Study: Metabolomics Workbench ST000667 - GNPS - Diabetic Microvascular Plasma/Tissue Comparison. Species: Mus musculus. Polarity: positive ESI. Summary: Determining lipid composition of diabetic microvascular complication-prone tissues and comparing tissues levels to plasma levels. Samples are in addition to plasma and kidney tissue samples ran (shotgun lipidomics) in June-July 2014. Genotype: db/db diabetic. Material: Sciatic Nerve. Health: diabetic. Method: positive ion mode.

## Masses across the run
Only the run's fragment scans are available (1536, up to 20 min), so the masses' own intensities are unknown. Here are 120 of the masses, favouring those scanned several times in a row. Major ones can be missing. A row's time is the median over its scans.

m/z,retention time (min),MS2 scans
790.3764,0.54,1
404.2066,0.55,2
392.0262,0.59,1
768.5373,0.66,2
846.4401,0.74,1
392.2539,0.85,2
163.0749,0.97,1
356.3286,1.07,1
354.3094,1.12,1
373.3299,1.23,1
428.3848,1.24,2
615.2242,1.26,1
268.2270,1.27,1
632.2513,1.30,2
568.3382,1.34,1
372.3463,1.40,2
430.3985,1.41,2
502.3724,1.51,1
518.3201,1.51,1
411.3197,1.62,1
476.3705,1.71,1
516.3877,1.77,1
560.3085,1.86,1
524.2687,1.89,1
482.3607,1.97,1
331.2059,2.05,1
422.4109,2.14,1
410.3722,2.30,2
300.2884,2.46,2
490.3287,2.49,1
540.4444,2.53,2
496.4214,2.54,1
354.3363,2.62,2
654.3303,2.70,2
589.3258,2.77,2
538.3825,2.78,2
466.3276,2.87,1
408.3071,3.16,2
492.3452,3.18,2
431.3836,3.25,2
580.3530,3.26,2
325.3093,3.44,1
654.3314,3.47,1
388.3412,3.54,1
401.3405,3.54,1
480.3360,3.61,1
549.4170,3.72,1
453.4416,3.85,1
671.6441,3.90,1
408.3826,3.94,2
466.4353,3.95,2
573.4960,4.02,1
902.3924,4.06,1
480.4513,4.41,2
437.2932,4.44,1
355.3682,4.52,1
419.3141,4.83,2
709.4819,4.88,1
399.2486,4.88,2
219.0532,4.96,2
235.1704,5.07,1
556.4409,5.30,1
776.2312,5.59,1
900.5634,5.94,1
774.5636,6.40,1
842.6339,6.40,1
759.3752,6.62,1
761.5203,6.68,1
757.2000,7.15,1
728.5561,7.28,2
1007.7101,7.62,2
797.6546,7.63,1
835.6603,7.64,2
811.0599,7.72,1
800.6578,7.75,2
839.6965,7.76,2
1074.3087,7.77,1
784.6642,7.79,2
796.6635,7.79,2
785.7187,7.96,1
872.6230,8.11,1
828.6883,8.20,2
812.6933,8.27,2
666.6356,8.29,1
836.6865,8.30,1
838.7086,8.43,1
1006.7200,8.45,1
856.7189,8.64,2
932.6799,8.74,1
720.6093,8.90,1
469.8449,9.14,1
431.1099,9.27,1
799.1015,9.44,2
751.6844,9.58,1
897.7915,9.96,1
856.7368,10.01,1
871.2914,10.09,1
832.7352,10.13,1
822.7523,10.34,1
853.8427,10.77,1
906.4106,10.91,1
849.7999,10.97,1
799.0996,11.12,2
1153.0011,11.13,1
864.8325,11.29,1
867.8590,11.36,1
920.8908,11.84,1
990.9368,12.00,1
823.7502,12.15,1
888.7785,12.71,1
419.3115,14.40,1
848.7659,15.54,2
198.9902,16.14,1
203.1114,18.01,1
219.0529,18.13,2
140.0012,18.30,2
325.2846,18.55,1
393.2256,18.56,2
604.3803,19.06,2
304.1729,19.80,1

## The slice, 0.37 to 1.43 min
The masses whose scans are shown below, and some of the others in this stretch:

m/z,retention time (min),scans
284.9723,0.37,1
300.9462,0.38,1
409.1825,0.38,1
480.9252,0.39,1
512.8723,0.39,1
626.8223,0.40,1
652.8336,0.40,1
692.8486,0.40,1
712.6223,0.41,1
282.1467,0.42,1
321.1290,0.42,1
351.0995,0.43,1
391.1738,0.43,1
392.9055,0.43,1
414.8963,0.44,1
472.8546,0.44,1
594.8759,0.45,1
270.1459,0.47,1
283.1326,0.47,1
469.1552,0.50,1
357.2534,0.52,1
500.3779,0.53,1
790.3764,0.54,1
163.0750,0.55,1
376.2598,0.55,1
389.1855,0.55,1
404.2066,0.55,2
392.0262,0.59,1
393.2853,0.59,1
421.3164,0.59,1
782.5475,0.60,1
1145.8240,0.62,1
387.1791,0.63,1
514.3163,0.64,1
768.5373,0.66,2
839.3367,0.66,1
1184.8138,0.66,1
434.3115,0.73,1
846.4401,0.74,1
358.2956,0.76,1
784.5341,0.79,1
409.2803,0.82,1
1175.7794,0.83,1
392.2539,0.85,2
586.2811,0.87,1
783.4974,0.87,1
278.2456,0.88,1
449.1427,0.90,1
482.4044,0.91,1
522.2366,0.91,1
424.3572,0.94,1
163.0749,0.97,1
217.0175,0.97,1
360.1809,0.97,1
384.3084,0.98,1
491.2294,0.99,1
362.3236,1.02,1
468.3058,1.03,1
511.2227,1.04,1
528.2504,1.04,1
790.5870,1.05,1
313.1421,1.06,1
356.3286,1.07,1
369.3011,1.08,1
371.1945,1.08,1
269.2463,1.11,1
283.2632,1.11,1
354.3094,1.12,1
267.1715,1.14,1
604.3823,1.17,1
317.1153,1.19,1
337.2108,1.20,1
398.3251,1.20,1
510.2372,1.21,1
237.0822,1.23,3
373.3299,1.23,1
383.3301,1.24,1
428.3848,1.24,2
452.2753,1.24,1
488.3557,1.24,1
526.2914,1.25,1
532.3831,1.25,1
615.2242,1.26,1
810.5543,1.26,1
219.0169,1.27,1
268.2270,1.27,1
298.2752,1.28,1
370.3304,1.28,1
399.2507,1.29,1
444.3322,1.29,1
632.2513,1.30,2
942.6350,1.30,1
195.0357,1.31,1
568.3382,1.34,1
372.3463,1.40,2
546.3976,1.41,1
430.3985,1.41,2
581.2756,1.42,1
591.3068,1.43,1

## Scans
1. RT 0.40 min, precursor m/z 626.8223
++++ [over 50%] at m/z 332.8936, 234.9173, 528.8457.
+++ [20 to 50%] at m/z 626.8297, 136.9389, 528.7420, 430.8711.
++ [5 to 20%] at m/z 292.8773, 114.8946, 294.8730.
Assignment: Reads as inorganic or metal-containing ion.

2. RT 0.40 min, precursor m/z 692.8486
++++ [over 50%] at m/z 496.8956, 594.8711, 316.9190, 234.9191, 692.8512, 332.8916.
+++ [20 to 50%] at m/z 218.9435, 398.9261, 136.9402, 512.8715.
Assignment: Reads as inorganic or metal-containing ion.

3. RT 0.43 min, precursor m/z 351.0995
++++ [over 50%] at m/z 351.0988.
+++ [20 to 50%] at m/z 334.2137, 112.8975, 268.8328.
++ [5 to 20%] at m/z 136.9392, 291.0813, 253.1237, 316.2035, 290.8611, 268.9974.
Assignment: Neutral losses: C2H4O2 to 291.0813, H3PO4 to 253.1237. Formula: undetermined. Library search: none.

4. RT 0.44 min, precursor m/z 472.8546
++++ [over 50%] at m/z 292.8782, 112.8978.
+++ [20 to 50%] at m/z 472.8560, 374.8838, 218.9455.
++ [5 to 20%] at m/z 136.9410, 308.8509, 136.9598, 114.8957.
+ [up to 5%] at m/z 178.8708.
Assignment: Reads as inorganic or metal-containing ion.

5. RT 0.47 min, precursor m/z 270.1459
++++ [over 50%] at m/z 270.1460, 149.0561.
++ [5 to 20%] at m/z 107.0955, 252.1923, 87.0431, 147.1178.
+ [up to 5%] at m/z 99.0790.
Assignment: Small ions: 147.1178 C11H15+, 87.0431 C4H7O2+. Formula: undetermined. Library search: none.

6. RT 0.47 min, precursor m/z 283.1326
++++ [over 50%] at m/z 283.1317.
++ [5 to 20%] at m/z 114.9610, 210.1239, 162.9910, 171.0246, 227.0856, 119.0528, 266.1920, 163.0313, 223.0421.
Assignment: Formula: undetermined. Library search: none.

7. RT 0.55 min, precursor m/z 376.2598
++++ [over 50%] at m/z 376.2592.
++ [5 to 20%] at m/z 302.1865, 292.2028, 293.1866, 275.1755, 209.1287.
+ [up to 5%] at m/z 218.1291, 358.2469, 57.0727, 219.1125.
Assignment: [M+H]+ of C21H33N3O3; best candidate, uncertain: CC(C)(C)C(=O)Nc1cc(NC(=O)C(C)(C)C)cc(NC(=O)C(C)(C)C)c1. Class: Benzene and substituted derivatives.
Assigned peaks: 376.2592 = precursor; 302.1865 = C17H24N3O2+ (C4H10O lost); 293.1866 = C16H25N2O3+ (C5H9N lost); 292.2028 = C16H26N3O2+ (C5H8O lost); 275.1755 = C16H23N2O2+; 219.1125 = C12H15N2O2+; 218.1291 = C12H16N3O+; 209.1287 = C11H17N2O2+
Possible structures for C21H33N3O3 [M+H]+ (probability): CC(C)(C)C(=O)Nc1cc(NC(=O)C(C)(C)C)cc(NC(=O)C(C)(C)C)c1, p=70%; something else, p=30%

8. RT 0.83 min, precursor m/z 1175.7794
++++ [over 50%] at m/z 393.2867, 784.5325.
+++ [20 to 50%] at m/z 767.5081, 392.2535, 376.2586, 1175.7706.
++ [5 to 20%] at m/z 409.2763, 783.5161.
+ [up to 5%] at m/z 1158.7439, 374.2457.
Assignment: Tentative composition C58H103N12O13+.
Assigned peaks: 1175.7706 = precursor; 1158.7439 = C58H100N11O13+ (NH3 lost)
Possible structures for C58H102N12O13 [M+H]+ (probability): Trichorozin-III, CCC(C)C(NC(=O)C(CC(N)=O)NC(=O)C(C)(C)NC(C)=O)C(=O)NC(CC(C)C)C(=O)NC(C)(C)C(=O)N1CCCC1C(=O)NC(C(=O)NC(CC(C)C)C(=O)NC(C)(C)C(=O)N1CCCC1C(=O)NC(CO)CC(C)C)C(C)CC, p=6%; Hypomurocin A-4, CCC(C)C(NC(=O)C(CCC(N)=O)NC(=O)C(C)(C)NC(C)=O)C(=O)NC(C(=O)NC(C)(C)C(=O)N1CCCC1C(=O)NC(CC(C)C)C(=O)NC(CC(C)C)C(=O)NC(C)(C)C(=O)N1CCCC1C(=O)NC(CO)CC(C)C)C(C)C, p=6%; Hypomurocin A-2, CCC(C)(NC(C)=O)C(=O)NC(CCC(N)=O)C(=O)NC(C(=O)NC(C(=O)NC(C)(C)C(=O)N1CCCC1C(=O)NC(CC(C)C)C(=O)NC(CC(C)C)C(=O)NC(C)(C)C(=O)N1CCCC1C(=O)NC(CO)CC(C)C)C(C)C)C(C)C, p=6%; CCC(C)C(NC(=O)C(CC(N)=O)NC(=O)C(C)(C)NC(C)=O)C(=O)NC(C(=O)NC(C)(C)C(=O)N1CCCC1C(=O)NC(CC(C)C)C(=O)NC(CC(C)C)C(=O)NC(C)(C)C(=O)N1CCCC1C(=O)NC(CO)CC(C)C)C(C)CC, p=4%; something else, p=78%

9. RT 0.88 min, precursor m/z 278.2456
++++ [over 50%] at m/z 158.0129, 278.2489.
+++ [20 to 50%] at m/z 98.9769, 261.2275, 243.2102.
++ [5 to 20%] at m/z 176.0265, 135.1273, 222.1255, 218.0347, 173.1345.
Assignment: Neutral losses: H2O + NH3 to 243.2102. Formula: undetermined. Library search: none.

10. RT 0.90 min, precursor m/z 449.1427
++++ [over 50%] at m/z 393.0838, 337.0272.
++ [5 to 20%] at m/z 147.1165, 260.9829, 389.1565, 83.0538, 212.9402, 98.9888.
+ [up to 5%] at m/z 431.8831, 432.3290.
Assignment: Neutral losses: C4H8 to 393.0838. Small ions: 147.1165 C11H15+. Formula: undetermined. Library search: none.

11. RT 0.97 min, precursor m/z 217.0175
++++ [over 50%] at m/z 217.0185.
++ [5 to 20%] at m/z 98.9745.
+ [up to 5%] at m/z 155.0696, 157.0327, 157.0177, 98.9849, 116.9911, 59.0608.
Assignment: Reads as inorganic or metal-containing ion.

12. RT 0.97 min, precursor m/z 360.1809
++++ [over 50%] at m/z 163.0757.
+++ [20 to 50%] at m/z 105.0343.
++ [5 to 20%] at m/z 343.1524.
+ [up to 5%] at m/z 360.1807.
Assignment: Tentatively Di(propylene glycol) dibenzoate, CC(COCC(C)OC(=O)c1ccccc1)OC(=O)c1ccccc1 or a related isomer (C20H22O5, [M+NH4]+).
Assigned peaks: 360.1807 = precursor; 343.1524 = C20H23O5+ (NH3 lost); 163.0757 = C10H11O2+; 105.0343 = C7H5O+
Possible structures for C20H22O5 [M+NH4]+ (probability): Di(propylene glycol) dibenzoate, CC(COCC(C)OC(=O)c1ccccc1)OC(=O)c1ccccc1, p=40%; 3-(3-benzoyloxypropoxy)propyl benzoate, O=C(OCCCOCCCOC(=O)c1ccccc1)c1ccccc1, p=8%; 2-(2-benzoyloxypropoxy)propyl benzoate, CC(COC(=O)c1ccccc1)OCC(C)OC(=O)c1ccccc1, p=4%; 2-(1-benzoyloxypropan-2-yloxy)propyl benzoate, CC(COC(=O)c1ccccc1)OC(C)COC(=O)c1ccccc1, p=3%; something else, p=45%

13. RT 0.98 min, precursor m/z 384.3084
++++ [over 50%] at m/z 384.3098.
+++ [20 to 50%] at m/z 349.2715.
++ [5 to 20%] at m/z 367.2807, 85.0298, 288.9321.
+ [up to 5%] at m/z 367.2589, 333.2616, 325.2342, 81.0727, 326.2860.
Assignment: Tentative composition C22H42NO4+. A better scan would help confirm this.

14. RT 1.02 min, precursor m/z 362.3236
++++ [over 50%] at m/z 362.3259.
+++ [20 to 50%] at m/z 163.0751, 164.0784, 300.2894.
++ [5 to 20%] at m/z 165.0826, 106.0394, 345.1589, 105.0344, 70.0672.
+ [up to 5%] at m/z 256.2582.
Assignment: Tentative composition C20H44NO4+.

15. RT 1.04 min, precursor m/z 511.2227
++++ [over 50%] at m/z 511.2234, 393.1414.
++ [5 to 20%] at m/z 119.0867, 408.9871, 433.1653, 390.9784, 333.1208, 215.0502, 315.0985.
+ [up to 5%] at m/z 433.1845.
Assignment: Tentative composition C29H36O6P+. This ion alone may not settle the call.
Assigned peaks: 511.2234 = precursor; 315.0985 = C14H20O6P+; 119.0867 = C9H11+

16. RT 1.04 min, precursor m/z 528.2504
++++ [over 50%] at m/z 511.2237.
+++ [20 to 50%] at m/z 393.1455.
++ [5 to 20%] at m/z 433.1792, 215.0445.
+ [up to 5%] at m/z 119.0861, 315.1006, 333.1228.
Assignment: Tentative composition C29H39NO6P+. A better scan would help confirm this.
Assigned peaks: 511.2237 = C29H36O6P+ (NH3 lost); 433.1792 = C23H30O6P+ (C6H9N lost); 393.1455 = C20H26O6P+; 119.0861 = C9H11+

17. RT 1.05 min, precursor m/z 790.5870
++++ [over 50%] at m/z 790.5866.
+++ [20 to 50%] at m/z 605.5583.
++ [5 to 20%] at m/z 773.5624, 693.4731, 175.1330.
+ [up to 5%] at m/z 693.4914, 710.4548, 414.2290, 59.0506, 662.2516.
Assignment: Tentative composition C39H84NO14+. A better scan would help confirm this.

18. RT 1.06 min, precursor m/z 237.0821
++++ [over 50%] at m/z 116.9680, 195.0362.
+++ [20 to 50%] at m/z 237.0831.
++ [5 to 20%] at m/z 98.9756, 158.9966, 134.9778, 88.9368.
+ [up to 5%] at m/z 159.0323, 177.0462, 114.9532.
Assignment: Reads as inorganic or metal-containing ion.

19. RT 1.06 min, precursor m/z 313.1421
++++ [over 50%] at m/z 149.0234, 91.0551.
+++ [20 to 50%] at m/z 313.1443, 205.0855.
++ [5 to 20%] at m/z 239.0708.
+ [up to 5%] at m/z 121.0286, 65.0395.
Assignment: [M+H]+ of C19H20O4; probably Benzyl butyl phthalate, CCCCOC(=O)c1ccccc1C(=O)OCc1ccccc1 or a near isomer. Class: Benzene and substituted derivatives.
Assigned peaks: 313.1443 = precursor; 239.0708 = C15H11O3+ (C4H10O lost); 205.0855 = C12H13O3+; 149.0234 = C8H5O3+; 121.0286 = C7H5O2+; 91.0551 = C7H7+
Possible structures for C19H20O4 [M+H]+ (probability): Benzyl butyl phthalate, CCCCOC(=O)c1ccccc1C(=O)OCc1ccccc1, p=45%; something else, p=55%

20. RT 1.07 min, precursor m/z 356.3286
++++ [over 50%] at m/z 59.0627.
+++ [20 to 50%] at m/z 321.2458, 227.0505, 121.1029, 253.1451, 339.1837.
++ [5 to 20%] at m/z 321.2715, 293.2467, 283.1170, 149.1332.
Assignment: Small ions: 149.1332 C11H17+. Formula: undetermined. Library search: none.

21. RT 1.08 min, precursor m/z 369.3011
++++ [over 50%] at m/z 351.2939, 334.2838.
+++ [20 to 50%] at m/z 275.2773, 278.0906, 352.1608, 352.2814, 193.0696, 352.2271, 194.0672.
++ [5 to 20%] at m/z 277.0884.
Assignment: Neutral losses: H2O to 351.2939. Formula: undetermined. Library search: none.

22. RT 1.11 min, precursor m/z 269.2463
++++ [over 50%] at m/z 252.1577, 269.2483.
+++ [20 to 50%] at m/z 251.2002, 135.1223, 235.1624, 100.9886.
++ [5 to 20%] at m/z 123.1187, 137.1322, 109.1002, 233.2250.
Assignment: Tentative composition C17H33O2+. Some main peaks are unassigned, so the spectrum may be mixed.

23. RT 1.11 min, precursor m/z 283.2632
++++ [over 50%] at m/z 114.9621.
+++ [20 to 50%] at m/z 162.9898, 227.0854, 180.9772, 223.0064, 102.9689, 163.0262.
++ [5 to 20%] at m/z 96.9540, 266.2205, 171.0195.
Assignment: Tentative composition C18H35O2+. Some main peaks are unassigned, so the spectrum may be mixed.

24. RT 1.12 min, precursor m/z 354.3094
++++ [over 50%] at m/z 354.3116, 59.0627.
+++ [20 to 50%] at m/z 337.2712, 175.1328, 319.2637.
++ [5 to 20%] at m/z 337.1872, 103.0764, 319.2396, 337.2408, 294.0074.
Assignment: Tentative composition C23H41NNa+. This ion alone may not settle the call.

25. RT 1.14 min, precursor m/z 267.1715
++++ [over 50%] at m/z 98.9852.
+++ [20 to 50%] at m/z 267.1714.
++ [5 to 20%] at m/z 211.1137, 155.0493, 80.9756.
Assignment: [M+H]+ of C12H27O4P; best candidate, uncertain: Tributyl phosphate, CCCCOP(=O)(OCCCC)OCCCC. Class: Organic phosphoric acids and derivatives. A better scan would help confirm this.
Assigned peaks: 267.1714 = precursor; 98.9852 = H4O4P+
Possible structures for C12H27O4P [M+H]+ (probability): Tributyl phosphate, CCCCOP(=O)(OCCCC)OCCCC, p=68%; Triisobutyl phosphate, CC(C)COP(=O)(OCC(C)C)OCC(C)C, p=5%; something else, p=27%

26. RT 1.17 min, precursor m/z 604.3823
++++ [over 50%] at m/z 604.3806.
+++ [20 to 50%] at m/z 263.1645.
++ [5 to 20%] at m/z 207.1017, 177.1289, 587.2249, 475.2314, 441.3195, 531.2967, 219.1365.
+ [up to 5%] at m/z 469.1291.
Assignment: [M+NH4]+ of C34H50O8; best candidate, uncertain: Cc1cc(CCC(=O)OCCOCCOCCOC(=O)CCc2cc(C)c(O)c(C(C)(C)C)c2)cc(C(C)(C)C)c1O. Class: Benzene and substituted derivatives. A better scan would help confirm this.
Assigned peaks: 604.3806 = precursor; 531.2967 = C30H43O8+ (C4H11N lost); 475.2314 = C26H35O8+; 441.3195 = C25H45O6+; 263.1645 = C16H23O3+; 207.1017 = C12H15O3+
Possible structures for C34H50O8 [M+NH4]+ (probability): Cc1cc(CCC(=O)OCCOCCOCCOC(=O)CCc2cc(C)c(O)c(C(C)(C)C)c2)cc(C(C)(C)C)c1O, p=60%; Cc1cc(O)c(C(C)(C)C)cc1CCC(=O)OCCOCCOCCOC(=O)CCc1cc(C(C)(C)C)c(O)cc1C, p=5%; Cc1cc(CCC(=O)OCCOCCOCCOC(=O)CCc2cc(C)c(O)c(CC(C)C)c2)cc(CC(C)C)c1O, p=3%; something else, p=32%

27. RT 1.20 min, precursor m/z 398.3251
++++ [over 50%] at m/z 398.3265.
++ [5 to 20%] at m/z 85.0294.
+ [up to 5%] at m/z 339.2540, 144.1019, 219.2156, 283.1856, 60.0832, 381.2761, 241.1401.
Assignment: CAR 16:1, C23H43NO4, [M+H]+; acylcarnitine by its class-specific fragments.
Assigned peaks: 398.3265 = precursor; 339.2540 = C20H35O4+ (C3H9N lost); 144.1019 = C7H14NO2+; 85.0294 = C4H5O2+

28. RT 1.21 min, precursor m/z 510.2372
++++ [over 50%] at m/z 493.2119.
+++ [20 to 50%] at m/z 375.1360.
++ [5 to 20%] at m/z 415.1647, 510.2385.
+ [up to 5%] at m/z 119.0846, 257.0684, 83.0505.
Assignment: Neutral losses: NH3 to 493.2119. Formula candidates: C31H32N3O4+ 0.60; C26H37N3NaO4S+ 0.10. Assuming C31H32N3O4+: assigned product ions: 493.2119 C31H29N2O4+, 415.1647 C25H23N2O4+, 119.0846 C9H11+. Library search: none.

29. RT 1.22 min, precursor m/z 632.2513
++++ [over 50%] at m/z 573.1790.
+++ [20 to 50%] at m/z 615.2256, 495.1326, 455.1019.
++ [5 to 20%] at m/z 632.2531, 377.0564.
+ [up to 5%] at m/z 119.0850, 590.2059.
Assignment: Neutral losses: NH3 to 615.2256, C3H9N to 573.1790. Formula candidates: C28H42NO15+ 0.67; C41H34N3O4+ 0.17. Top candidate: [M+NH4]+ of C28H38O15. Assuming C28H42NO15+: assigned ions: 615.2256 C28H39O15+, 573.1790 C25H33O15+, 495.1326 C19H27O15+, 455.1019 C16H23O15+, 377.0564 C10H17O15+. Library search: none.

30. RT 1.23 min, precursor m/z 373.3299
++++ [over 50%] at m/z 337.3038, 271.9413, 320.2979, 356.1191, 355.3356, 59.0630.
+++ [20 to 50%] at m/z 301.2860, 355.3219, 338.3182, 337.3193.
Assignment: Tentative composition C22H45O4+.

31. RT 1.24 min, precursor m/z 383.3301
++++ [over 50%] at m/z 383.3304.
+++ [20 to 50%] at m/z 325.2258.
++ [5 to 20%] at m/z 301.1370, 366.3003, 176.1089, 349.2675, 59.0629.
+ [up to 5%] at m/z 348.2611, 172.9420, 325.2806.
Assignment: Tentative composition C27H43O+. This spectrum alone may not be enough to confirm it.

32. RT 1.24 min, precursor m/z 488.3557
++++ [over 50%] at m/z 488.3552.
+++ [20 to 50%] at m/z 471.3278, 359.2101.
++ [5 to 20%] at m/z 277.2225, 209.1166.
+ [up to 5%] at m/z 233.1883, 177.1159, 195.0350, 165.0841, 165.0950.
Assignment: Ion formula C26H50NO7+; adduct and structure open. A better scan would help confirm this.

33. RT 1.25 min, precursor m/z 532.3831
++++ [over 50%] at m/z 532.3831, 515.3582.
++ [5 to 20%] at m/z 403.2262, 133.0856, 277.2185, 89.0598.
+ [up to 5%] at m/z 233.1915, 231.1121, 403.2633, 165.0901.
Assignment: [M+NH4]+ of C28H50O8, probably CC(C)(C)CC(C)(C)c1ccc(OCCOCCOCCOCCOCCOCCOCCO)cc1.
Assigned peaks: 532.3831 = precursor; 515.3582 = C28H51O8+ (NH3 lost); 277.2185 = C18H29O2+ from *CCOCCOc1ccc(C(C)(C)CC(C)(C)C)cc1; 233.1915 = C16H25O+ from *CCOc1ccc(C(C)(C)CC(C)(C)C)cc1; 165.0901 = C10H13O2+
Possible structures for C28H50O8 [M+NH4]+ (probability): CC(C)(C)CC(C)(C)c1ccc(OCCOCCOCCOCCOCCOCCOCCO)cc1, p=71%; CCCCCC(C)(C)c1ccc(OCCOCCOCCOCCOCCOCCOCCO)cc1, p=3%; something else, p=26%

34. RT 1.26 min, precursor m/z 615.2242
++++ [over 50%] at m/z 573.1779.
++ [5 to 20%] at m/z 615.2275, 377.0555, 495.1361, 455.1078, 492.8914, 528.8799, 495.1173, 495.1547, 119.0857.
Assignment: Neutral losses: C3H6 to 573.1779. Small ions: 119.0857 C9H11+. Formula: undetermined. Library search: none.

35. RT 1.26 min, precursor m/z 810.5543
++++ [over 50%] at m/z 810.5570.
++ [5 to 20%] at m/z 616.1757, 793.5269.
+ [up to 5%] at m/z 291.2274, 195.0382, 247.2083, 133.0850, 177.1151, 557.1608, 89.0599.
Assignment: Likely formula C41H76O14 ([M+NH4]+, ion C41H80NO14+).

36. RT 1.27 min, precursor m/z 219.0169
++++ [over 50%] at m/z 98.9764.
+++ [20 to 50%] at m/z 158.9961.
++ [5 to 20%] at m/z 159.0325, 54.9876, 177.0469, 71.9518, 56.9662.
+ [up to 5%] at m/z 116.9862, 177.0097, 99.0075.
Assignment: Reads as metal adduct ion.

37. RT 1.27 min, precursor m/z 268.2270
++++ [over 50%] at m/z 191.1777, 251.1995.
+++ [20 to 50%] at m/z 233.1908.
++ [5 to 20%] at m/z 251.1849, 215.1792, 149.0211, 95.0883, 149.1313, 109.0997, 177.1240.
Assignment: Tentative composition C16H30NO2+. A better scan would help confirm this.

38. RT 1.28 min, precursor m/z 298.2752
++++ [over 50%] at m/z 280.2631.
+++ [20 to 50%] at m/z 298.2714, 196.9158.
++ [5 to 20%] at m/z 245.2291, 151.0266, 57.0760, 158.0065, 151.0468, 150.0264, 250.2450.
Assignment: Tentative composition C18H36NO2+. A better scan would help confirm this.
Assigned peaks: 298.2714 = precursor; 280.2631 = C18H34NO+ (H2O lost)

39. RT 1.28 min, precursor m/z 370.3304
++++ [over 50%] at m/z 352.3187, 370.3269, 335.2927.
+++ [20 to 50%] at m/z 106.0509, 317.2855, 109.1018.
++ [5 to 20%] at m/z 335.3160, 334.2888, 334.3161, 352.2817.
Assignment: Small ions: 109.1018 C8H13+, 106.0509 C3H8NO3+. Formula: undetermined. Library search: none.

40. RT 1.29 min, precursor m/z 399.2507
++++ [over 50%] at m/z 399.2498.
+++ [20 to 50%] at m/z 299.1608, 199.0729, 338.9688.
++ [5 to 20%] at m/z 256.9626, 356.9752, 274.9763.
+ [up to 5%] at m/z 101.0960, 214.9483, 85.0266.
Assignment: Tri(butoxyethyl)phosphate, CCCCOCCOP(=O)(OCCOCCCC)OCCOCCCC or a close isomer (C18H39O7P, [M+H]+). Class: Organic phosphoric acids and derivatives.
Assigned peaks: 399.2498 = precursor; 299.1608 = C12H28O6P+; 199.0729 = C6H16O5P+; 101.0960 = C6H13O+
Possible structures for C18H39O7P [M+H]+ (probability): Tri(butoxyethyl)phosphate, CCCCOCCOP(=O)(OCCOCCCC)OCCOCCCC, p=48%; something else, p=52%

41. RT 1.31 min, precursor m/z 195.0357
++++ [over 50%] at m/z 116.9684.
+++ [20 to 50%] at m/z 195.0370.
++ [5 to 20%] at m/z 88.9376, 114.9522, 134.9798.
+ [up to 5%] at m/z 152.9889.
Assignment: Reads as inorganic or metal-containing ion.

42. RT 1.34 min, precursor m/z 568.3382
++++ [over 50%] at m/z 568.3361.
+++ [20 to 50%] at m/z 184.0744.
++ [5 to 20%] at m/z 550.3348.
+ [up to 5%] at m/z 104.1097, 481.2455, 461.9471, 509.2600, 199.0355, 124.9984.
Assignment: Tentative composition C28H52NNaO7P+. This ion alone may not settle the call.

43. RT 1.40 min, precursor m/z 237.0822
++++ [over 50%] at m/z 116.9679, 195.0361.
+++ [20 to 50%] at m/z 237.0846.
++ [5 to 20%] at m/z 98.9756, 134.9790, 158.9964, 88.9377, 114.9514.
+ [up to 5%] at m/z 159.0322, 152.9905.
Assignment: Reads as inorganic or metal-containing ion.

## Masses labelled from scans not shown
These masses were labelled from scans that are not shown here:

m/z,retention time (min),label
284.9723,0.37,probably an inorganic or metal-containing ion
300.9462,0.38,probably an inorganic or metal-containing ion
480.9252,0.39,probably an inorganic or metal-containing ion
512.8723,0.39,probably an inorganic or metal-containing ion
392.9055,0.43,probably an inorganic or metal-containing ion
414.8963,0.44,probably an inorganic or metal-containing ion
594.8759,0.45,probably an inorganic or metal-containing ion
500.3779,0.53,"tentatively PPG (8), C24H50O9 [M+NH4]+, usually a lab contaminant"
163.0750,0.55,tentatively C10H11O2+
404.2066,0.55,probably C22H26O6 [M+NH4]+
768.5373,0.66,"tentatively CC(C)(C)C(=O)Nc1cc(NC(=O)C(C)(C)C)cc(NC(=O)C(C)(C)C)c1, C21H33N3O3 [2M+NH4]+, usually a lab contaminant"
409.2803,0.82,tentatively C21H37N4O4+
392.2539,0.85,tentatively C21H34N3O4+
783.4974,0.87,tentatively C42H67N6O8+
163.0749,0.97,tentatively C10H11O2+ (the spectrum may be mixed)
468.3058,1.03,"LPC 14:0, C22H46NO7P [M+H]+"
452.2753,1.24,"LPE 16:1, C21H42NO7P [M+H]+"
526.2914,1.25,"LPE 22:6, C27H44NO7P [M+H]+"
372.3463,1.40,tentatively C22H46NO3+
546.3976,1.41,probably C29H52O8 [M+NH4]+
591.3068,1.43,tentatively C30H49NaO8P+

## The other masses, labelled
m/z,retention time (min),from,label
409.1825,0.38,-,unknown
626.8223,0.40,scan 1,probably an inorganic or metal-containing ion
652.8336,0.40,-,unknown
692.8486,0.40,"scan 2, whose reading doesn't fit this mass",unknown
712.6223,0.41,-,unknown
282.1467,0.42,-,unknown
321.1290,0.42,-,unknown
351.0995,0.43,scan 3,unknown
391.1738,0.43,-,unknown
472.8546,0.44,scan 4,probably an inorganic or metal-containing ion
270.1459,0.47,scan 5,unknown
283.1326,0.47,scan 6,unknown
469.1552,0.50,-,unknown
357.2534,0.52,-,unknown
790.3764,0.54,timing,probably [2M+NH4]+ of the molecule that gives 404.2066 (C22H26O6)
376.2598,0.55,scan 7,"tentatively CC(C)(C)C(=O)Nc1cc(NC(=O)C(C)(C)C)cc(NC(=O)C(C)(C)C)c1, C21H33N3O3 [M+H]+, usually a lab contaminant"
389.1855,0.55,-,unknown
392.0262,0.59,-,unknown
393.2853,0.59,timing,"probably [M+NH4]+ of the molecule that gives 376.2598 (C21H33N3O3), usually a lab contaminant"
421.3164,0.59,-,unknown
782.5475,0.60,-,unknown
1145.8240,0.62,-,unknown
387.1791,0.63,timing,probably [M+H]+ of the molecule that gives 404.2066 (C22H26O6)
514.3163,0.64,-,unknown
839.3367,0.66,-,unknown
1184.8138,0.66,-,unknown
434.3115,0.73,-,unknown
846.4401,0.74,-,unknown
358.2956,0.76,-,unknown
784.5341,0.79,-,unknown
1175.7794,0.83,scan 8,tentatively C58H103N12O13+
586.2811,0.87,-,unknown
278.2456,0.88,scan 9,unknown
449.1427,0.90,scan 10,unknown
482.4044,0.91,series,"likely an ethoxylated polymer, in a series with steps of C2H4O"
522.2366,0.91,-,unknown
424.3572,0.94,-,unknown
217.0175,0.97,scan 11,probably an inorganic or metal-containing ion
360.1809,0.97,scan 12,"tentatively Di(propylene glycol) dibenzoate or an isomer, C20H22O5 [M+NH4]+, usually a lab contaminant"
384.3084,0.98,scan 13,tentatively C22H42NO4+
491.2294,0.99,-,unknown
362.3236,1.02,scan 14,tentatively C20H44NO4+
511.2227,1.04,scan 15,tentatively C29H36O6P+
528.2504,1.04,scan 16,tentatively C29H39NO6P+
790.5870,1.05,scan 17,tentatively C39H84NO14+
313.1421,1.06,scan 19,"likely Benzyl butyl phthalate or an isomer, C19H20O4 [M+H]+, usually a lab contaminant"
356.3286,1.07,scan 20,unknown
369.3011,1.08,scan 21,unknown
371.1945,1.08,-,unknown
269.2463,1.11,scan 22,tentatively C17H33O2+ (the spectrum may be mixed)
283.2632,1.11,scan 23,tentatively C18H35O2+ (the spectrum may be mixed)
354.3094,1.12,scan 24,tentatively C23H41NNa+
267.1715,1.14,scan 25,"tentatively Tributyl phosphate, C12H27O4P [M+H]+, usually a lab contaminant"
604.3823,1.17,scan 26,"tentatively Cc1cc(CCC(=O)OCCOCCOCCOC(=O)CCc2cc(C)c(O)c(C(C)(C)C)c2)cc(C(C)(C)C)c1O, C34H50O8 [M+NH4]+, usually a lab contaminant"
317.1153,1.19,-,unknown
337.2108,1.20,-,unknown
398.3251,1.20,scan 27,"CAR 16:1, C23H43NO4 [M+H]+"
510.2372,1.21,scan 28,unknown
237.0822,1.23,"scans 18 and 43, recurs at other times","probably an inorganic or metal-containing ion (perhaps background, or a peak's tail)"
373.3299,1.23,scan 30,tentatively C22H45O4+
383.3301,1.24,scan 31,tentatively C27H43O+
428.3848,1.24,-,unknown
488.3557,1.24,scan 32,probably C26H50NO7+
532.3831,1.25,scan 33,"likely CC(C)(C)CC(C)(C)c1ccc(OCCOCCOCCOCCOCCOCCOCCO)cc1, C28H50O8 [M+NH4]+, usually a lab contaminant"
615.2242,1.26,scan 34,unknown
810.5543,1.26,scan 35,probably C41H76O14 [M+NH4]+
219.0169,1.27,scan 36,probably a metal adduct ion
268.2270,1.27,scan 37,tentatively C16H30NO2+
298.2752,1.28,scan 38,tentatively C18H36NO2+
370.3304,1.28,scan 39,unknown
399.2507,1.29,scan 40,"Tri(butoxyethyl)phosphate or an isomer, C18H39O7P [M+H]+, usually a lab contaminant"
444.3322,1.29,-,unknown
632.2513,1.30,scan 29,unknown
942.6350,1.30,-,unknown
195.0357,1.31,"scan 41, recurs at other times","probably an inorganic or metal-containing ion (perhaps background, or a peak's tail)"
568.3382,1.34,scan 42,tentatively C28H52NNaO7P+
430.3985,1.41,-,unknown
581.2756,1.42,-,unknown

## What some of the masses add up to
- At 0.55 min, 2 masses probably come from one molecule, tentatively CC(C)(C)C(=O)Nc1cc(NC(=O)C(C)(C)C)cc(NC(=O)C(C)(C)C)c1 (C21H33N3O3), usually a lab contaminant: 376.2598 [M+H]+ and 393.2853 [M+NH4]+.
- At 0.55 min, 3 masses probably come from one molecule, C22H26O6: 404.2066 [M+NH4]+, 387.1791 [M+H]+ and 790.3764 [2M+NH4]+.